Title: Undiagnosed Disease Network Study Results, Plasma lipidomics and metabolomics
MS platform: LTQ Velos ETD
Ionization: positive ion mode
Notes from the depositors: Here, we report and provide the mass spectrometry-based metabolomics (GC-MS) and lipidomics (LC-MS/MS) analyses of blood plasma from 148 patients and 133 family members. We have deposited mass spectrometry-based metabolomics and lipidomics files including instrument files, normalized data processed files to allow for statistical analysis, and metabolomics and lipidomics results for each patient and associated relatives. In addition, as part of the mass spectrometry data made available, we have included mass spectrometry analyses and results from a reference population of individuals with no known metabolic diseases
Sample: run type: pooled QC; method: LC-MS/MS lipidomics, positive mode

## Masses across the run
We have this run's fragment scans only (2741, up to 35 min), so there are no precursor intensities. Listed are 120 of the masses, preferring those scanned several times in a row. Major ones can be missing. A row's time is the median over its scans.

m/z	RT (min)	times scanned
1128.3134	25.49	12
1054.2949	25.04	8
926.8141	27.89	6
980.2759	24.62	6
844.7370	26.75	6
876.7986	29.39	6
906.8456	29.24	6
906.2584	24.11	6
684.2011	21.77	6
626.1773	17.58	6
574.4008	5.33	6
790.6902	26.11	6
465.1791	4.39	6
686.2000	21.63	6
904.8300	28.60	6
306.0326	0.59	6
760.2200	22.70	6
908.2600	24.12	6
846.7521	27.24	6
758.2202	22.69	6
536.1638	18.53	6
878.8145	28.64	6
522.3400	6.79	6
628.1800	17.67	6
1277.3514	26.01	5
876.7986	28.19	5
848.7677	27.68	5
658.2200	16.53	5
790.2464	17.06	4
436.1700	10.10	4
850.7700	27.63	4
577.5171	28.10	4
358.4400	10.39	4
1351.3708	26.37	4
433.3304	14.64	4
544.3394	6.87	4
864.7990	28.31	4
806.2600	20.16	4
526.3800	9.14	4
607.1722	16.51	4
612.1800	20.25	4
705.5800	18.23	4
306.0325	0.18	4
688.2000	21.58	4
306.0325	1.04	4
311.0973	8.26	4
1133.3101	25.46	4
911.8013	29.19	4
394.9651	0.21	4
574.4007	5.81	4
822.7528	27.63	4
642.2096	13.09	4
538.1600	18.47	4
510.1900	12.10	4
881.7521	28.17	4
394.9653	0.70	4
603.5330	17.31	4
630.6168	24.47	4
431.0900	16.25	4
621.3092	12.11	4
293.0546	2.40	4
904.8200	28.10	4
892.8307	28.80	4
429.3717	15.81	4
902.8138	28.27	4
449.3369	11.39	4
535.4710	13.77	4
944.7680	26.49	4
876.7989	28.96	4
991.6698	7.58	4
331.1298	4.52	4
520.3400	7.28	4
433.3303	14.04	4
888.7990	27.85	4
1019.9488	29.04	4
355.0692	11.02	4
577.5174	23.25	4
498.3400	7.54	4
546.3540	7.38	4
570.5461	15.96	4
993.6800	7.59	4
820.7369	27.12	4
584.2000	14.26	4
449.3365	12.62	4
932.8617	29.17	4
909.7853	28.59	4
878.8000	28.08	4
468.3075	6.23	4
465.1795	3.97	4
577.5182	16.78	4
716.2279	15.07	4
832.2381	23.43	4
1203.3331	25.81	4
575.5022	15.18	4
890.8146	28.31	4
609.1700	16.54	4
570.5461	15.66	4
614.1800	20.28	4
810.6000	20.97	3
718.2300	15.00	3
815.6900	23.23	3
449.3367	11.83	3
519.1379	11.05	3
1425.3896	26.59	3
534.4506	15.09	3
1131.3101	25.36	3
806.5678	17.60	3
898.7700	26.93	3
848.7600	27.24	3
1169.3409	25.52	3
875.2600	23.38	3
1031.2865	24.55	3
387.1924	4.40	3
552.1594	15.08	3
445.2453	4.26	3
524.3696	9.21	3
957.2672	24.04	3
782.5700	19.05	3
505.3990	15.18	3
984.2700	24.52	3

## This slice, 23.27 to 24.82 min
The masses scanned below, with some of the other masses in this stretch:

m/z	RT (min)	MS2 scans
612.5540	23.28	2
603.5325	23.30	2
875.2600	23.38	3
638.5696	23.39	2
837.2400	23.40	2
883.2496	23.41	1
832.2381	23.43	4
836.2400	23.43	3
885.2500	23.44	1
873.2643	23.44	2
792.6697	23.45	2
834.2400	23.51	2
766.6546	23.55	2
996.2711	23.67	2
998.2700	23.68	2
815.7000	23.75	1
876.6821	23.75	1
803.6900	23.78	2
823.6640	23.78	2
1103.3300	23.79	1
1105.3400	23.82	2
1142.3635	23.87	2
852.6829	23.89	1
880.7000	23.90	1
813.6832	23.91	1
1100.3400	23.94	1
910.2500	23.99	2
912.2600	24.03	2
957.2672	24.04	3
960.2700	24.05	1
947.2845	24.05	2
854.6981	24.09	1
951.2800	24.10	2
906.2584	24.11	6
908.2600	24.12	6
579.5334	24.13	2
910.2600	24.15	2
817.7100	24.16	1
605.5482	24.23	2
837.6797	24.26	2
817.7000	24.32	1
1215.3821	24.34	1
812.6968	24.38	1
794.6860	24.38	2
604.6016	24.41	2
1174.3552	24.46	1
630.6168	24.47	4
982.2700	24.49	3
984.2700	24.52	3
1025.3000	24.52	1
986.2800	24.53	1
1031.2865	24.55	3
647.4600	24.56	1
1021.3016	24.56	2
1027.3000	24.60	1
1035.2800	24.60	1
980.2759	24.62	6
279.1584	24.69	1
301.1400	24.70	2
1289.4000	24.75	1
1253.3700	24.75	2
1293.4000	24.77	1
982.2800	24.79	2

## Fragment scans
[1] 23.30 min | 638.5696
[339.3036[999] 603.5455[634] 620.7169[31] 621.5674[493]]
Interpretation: Best ion formula, uncertain: C39H76NO5+. Estimated probability 0.76.
Peaks: 339.3036 = C25H39+

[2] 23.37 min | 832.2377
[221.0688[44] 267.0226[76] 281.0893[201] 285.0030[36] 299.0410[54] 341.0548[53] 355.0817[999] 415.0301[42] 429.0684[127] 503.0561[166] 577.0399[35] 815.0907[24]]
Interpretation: Likely siloxane background ion. A better scan would help confirm this. Estimated probability 0.93.

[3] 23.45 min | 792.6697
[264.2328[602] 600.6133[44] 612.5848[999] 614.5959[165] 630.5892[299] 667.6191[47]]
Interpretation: Probably HexCer 42:2;O2, C48H91NO8, as [M+H-H2O]+. A better scan would help confirm this. Estimated probability 0.76.
Peaks: 264.2328 = C17H30NO+; 612.5848 = C42H76O2+•

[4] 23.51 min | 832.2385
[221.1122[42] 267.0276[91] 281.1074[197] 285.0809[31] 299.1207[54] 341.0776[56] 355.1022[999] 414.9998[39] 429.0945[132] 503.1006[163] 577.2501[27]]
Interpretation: Likely siloxane background ion. A better scan would help confirm this. Estimated probability 0.93.

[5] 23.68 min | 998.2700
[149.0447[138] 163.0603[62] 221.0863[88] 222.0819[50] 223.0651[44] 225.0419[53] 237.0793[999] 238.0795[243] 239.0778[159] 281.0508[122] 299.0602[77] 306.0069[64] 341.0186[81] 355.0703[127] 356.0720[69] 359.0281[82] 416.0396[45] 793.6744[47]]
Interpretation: Fragments with one fitting formula: 163.0603 C6H11O5+, 149.0447 C5H9O5+.

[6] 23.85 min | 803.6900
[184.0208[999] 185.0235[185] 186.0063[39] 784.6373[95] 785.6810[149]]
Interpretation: Best ion formula, uncertain: C46H94N2O6P+. What was isolated is the M+2 isotope of that ion.

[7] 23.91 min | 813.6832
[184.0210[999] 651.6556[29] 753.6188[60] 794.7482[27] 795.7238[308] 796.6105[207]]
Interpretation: Best ion formula, uncertain: C47H94N2O6P+. A better scan would help confirm this. Much of the strong signal is not assigned to this ion.

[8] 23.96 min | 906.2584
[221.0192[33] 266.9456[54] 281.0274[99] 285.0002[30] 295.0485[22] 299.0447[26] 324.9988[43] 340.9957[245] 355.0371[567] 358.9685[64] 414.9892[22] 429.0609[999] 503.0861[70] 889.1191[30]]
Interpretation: Likely siloxane background ion. A better scan would help confirm this. Estimated probability 0.93.

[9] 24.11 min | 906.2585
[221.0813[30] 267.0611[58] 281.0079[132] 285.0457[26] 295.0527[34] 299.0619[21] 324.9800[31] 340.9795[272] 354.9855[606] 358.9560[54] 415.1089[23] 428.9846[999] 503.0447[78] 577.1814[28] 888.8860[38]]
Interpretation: Likely siloxane background ion. A better scan would help confirm this. Estimated probability 0.93.

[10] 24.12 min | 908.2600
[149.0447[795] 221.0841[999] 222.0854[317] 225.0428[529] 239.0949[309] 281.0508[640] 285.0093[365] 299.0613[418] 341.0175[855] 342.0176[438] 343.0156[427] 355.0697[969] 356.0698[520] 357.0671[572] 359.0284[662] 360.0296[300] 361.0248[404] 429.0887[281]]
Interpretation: Fragments with one fitting formula: 149.0447 C5H9O5+.

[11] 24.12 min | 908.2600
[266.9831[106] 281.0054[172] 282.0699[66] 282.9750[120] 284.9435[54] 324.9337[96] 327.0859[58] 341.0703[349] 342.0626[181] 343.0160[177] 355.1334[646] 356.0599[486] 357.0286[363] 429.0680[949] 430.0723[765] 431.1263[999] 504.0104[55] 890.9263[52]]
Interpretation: Likely siloxane background ion. A better scan would help confirm this. Estimated probability 0.93.

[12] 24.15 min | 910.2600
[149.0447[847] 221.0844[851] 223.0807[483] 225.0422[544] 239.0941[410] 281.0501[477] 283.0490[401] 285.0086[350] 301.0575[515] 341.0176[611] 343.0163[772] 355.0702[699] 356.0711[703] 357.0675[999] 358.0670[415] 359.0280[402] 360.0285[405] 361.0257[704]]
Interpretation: Fragments with one fitting formula: 149.0447 C5H9O5+.

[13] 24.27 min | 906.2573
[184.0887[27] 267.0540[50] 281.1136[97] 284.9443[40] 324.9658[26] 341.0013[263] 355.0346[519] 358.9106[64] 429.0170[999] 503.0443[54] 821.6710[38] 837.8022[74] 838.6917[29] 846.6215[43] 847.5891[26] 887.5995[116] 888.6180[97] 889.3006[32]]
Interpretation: Likely siloxane background ion. A better scan would help confirm this. Estimated probability 0.93.

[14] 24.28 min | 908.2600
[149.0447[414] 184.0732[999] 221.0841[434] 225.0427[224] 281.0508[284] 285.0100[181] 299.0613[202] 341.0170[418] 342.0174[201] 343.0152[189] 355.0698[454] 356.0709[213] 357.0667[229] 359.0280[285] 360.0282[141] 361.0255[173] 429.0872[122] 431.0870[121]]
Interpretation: Fragments with one fitting formula: 149.0447 C5H9O5+.

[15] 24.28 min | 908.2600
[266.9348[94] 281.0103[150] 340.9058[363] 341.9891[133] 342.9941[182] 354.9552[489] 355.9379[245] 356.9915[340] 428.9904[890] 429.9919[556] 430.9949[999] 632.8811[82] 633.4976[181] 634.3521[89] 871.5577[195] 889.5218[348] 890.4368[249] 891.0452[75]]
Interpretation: Likely siloxane background ion. A better scan would help confirm this. Estimated probability 0.93.

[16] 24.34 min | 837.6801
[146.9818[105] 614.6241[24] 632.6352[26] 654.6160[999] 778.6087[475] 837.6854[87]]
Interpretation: Probably SM 42:1;O2, C47H95N2O6P, as [M+Na]+. Estimated probability 0.83.
Peaks: 146.9818 = C2H5NaO4P+; 778.6087 = C44H86NNaO6P+; 837.6854 = C47H95N2NaO6P+ precursor

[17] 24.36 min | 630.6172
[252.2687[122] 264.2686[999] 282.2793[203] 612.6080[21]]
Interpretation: A weak lead: Cer 42:2;O2, C42H81NO3, [M+H-H2O]+. Estimated probability 0.67.
Peaks: 252.2687 = C17H34N+; 264.2686 = C18H34N+; 282.2793 = C18H36NO+

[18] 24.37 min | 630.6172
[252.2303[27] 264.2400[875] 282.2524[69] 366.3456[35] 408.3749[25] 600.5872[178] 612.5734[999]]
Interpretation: Ion formula C42H80NO2+; adduct and structure open. A better scan would help confirm this. Much of the strong signal is not assigned to this ion.

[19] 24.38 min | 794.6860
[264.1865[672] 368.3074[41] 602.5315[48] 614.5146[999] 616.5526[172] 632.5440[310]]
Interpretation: Ion formula C48H92NO7+; adduct and structure open. A better scan would help confirm this. Estimated probability 0.97.
Peaks: 264.1865 = C20H24+•; 616.5526 = C36H74NO6+; 632.5440 = C36H74NO7+

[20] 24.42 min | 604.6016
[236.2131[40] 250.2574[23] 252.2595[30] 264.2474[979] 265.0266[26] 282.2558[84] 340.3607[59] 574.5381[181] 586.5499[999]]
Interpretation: Ion formula C40H78NO2+; adduct and structure open. A better scan would help confirm this. Much of the strong signal is not assigned to this ion.

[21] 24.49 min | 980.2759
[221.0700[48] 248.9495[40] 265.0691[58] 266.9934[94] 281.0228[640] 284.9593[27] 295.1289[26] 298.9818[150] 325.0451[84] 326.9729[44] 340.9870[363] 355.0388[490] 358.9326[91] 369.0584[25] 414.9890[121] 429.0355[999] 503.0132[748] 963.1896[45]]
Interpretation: Likely siloxane background ion. A better scan would help confirm this. Estimated probability 0.93.

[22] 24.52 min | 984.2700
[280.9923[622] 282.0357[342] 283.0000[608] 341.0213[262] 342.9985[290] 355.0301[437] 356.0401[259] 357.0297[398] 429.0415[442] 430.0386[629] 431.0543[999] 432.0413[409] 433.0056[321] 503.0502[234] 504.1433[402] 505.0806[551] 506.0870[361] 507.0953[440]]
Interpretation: Likely siloxane background ion. A better scan would help confirm this. Estimated probability 0.93.

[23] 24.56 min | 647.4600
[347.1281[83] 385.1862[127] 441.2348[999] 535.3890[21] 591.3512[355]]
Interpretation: Best ion formula, uncertain: C42H64O3P+. A better scan would help confirm this. Much of the strong signal is not assigned to this ion.

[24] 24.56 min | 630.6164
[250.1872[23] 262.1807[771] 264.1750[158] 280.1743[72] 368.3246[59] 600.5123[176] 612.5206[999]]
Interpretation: Ion formula C42H80NO2+; adduct and structure open. A better scan would help confirm this. Much of the strong signal is not assigned to this ion.

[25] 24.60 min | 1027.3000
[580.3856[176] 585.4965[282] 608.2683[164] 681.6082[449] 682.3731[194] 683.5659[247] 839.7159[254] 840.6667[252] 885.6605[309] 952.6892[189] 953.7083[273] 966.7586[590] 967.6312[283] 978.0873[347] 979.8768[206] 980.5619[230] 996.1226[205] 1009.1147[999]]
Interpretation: Likely siloxane background ion. A better scan would help confirm this. Estimated probability 0.93.

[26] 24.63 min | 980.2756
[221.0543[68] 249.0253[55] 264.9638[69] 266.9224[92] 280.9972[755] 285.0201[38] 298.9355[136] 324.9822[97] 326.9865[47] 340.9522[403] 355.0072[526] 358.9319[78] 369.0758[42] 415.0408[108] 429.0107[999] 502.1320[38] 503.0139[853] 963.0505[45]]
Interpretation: Likely siloxane background ion. A better scan would help confirm this. Estimated probability 0.93.

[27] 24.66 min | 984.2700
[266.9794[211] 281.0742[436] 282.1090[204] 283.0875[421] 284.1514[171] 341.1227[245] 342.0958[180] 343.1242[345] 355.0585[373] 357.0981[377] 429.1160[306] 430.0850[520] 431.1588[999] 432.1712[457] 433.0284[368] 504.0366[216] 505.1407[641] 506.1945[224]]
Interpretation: Likely siloxane background ion. A better scan would help confirm this. Estimated probability 0.92.

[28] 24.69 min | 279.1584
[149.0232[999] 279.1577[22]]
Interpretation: Ion C16H23O4+, likely [M+H]+ of C16H22O4; structure open. Estimated probability 0.77.
Structure candidates for C16H22O4 [M+H]+, most likely first: Dibutyl phthalate, CCCCOC(=O)c1ccccc1C(=O)OCCCC: 0.27; Diisobutyl phthalate, CC(C)COC(=O)c1ccccc1C(=O)OCC(C)C: 0.08; Octyl hydrogen phthalate, CCCCCCCCOC(=O)c1ccccc1C(=O)O: 0.07; something else: 0.58
Peaks: 149.0232 = C8H5O3+; 279.1577 = C16H23O4+ precursor

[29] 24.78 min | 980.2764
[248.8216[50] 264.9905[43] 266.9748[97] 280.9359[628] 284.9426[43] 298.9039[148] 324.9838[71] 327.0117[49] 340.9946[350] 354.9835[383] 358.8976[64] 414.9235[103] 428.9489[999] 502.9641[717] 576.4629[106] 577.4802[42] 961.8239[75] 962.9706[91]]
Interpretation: Likely siloxane background ion. A better scan would help confirm this. Estimated probability 0.93.

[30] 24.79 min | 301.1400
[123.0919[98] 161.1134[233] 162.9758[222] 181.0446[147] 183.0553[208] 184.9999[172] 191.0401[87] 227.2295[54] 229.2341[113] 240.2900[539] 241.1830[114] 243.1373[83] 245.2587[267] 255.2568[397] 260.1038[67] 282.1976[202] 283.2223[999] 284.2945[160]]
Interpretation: Ion formula C16H22NaO4+; adduct and structure open. This ion alone may not settle the call. Much of the strong signal is not assigned to this ion.

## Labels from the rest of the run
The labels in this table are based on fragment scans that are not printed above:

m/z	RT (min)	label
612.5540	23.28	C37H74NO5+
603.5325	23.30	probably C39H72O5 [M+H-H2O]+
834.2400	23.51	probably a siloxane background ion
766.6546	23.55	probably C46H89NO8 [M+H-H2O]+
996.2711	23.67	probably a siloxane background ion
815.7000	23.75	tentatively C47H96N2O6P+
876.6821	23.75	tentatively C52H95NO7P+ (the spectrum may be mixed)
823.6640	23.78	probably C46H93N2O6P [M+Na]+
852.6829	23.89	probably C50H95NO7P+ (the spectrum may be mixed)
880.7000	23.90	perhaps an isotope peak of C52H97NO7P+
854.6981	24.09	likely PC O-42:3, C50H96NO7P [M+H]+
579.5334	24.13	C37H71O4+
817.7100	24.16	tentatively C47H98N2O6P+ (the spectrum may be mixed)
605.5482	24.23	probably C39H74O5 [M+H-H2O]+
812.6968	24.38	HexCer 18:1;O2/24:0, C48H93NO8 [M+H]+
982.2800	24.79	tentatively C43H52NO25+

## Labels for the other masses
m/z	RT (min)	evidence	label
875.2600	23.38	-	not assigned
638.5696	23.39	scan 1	tentatively C39H76NO5+
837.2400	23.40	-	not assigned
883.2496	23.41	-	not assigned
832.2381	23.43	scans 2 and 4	probably a siloxane background ion
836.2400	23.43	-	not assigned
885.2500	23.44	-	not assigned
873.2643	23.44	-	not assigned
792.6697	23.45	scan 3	likely HexCer 42:2;O2, C48H91NO8 [M+H-H2O]+
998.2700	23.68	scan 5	not assigned
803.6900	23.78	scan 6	perhaps an isotope peak of C46H94N2O6P+
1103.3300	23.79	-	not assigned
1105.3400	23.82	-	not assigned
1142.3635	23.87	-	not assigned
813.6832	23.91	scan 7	tentatively C47H94N2O6P+ (the spectrum may be mixed)
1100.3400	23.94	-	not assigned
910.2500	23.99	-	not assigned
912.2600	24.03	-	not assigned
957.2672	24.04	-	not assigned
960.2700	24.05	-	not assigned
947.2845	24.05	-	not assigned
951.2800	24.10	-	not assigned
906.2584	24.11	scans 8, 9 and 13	probably a siloxane background ion
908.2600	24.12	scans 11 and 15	probably a siloxane background ion
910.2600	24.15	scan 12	not assigned
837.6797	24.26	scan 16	likely SM 42:1;O2, C47H95N2O6P [M+Na]+
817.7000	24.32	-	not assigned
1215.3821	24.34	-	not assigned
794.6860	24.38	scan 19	probably C48H92NO7+
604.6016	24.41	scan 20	probably C40H78NO2+ (the spectrum may be mixed)
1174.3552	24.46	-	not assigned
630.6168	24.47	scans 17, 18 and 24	tentatively Cer 42:2;O2, C42H81NO3 [M+H-H2O]+
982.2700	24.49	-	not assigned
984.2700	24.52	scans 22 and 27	probably a siloxane background ion
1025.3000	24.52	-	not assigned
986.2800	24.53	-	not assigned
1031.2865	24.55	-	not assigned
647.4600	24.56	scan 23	tentatively C42H64O3P+ (the spectrum may be mixed)
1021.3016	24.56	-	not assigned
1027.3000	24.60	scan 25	probably a siloxane background ion
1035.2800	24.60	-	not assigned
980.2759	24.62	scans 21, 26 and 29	probably a siloxane background ion
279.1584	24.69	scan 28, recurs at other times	probably C16H22O4 [M+H]+ (perhaps background, or a peak's tail)
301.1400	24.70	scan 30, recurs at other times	probably C16H22NaO4+ (the spectrum may be mixed) (perhaps background, or a peak's tail)
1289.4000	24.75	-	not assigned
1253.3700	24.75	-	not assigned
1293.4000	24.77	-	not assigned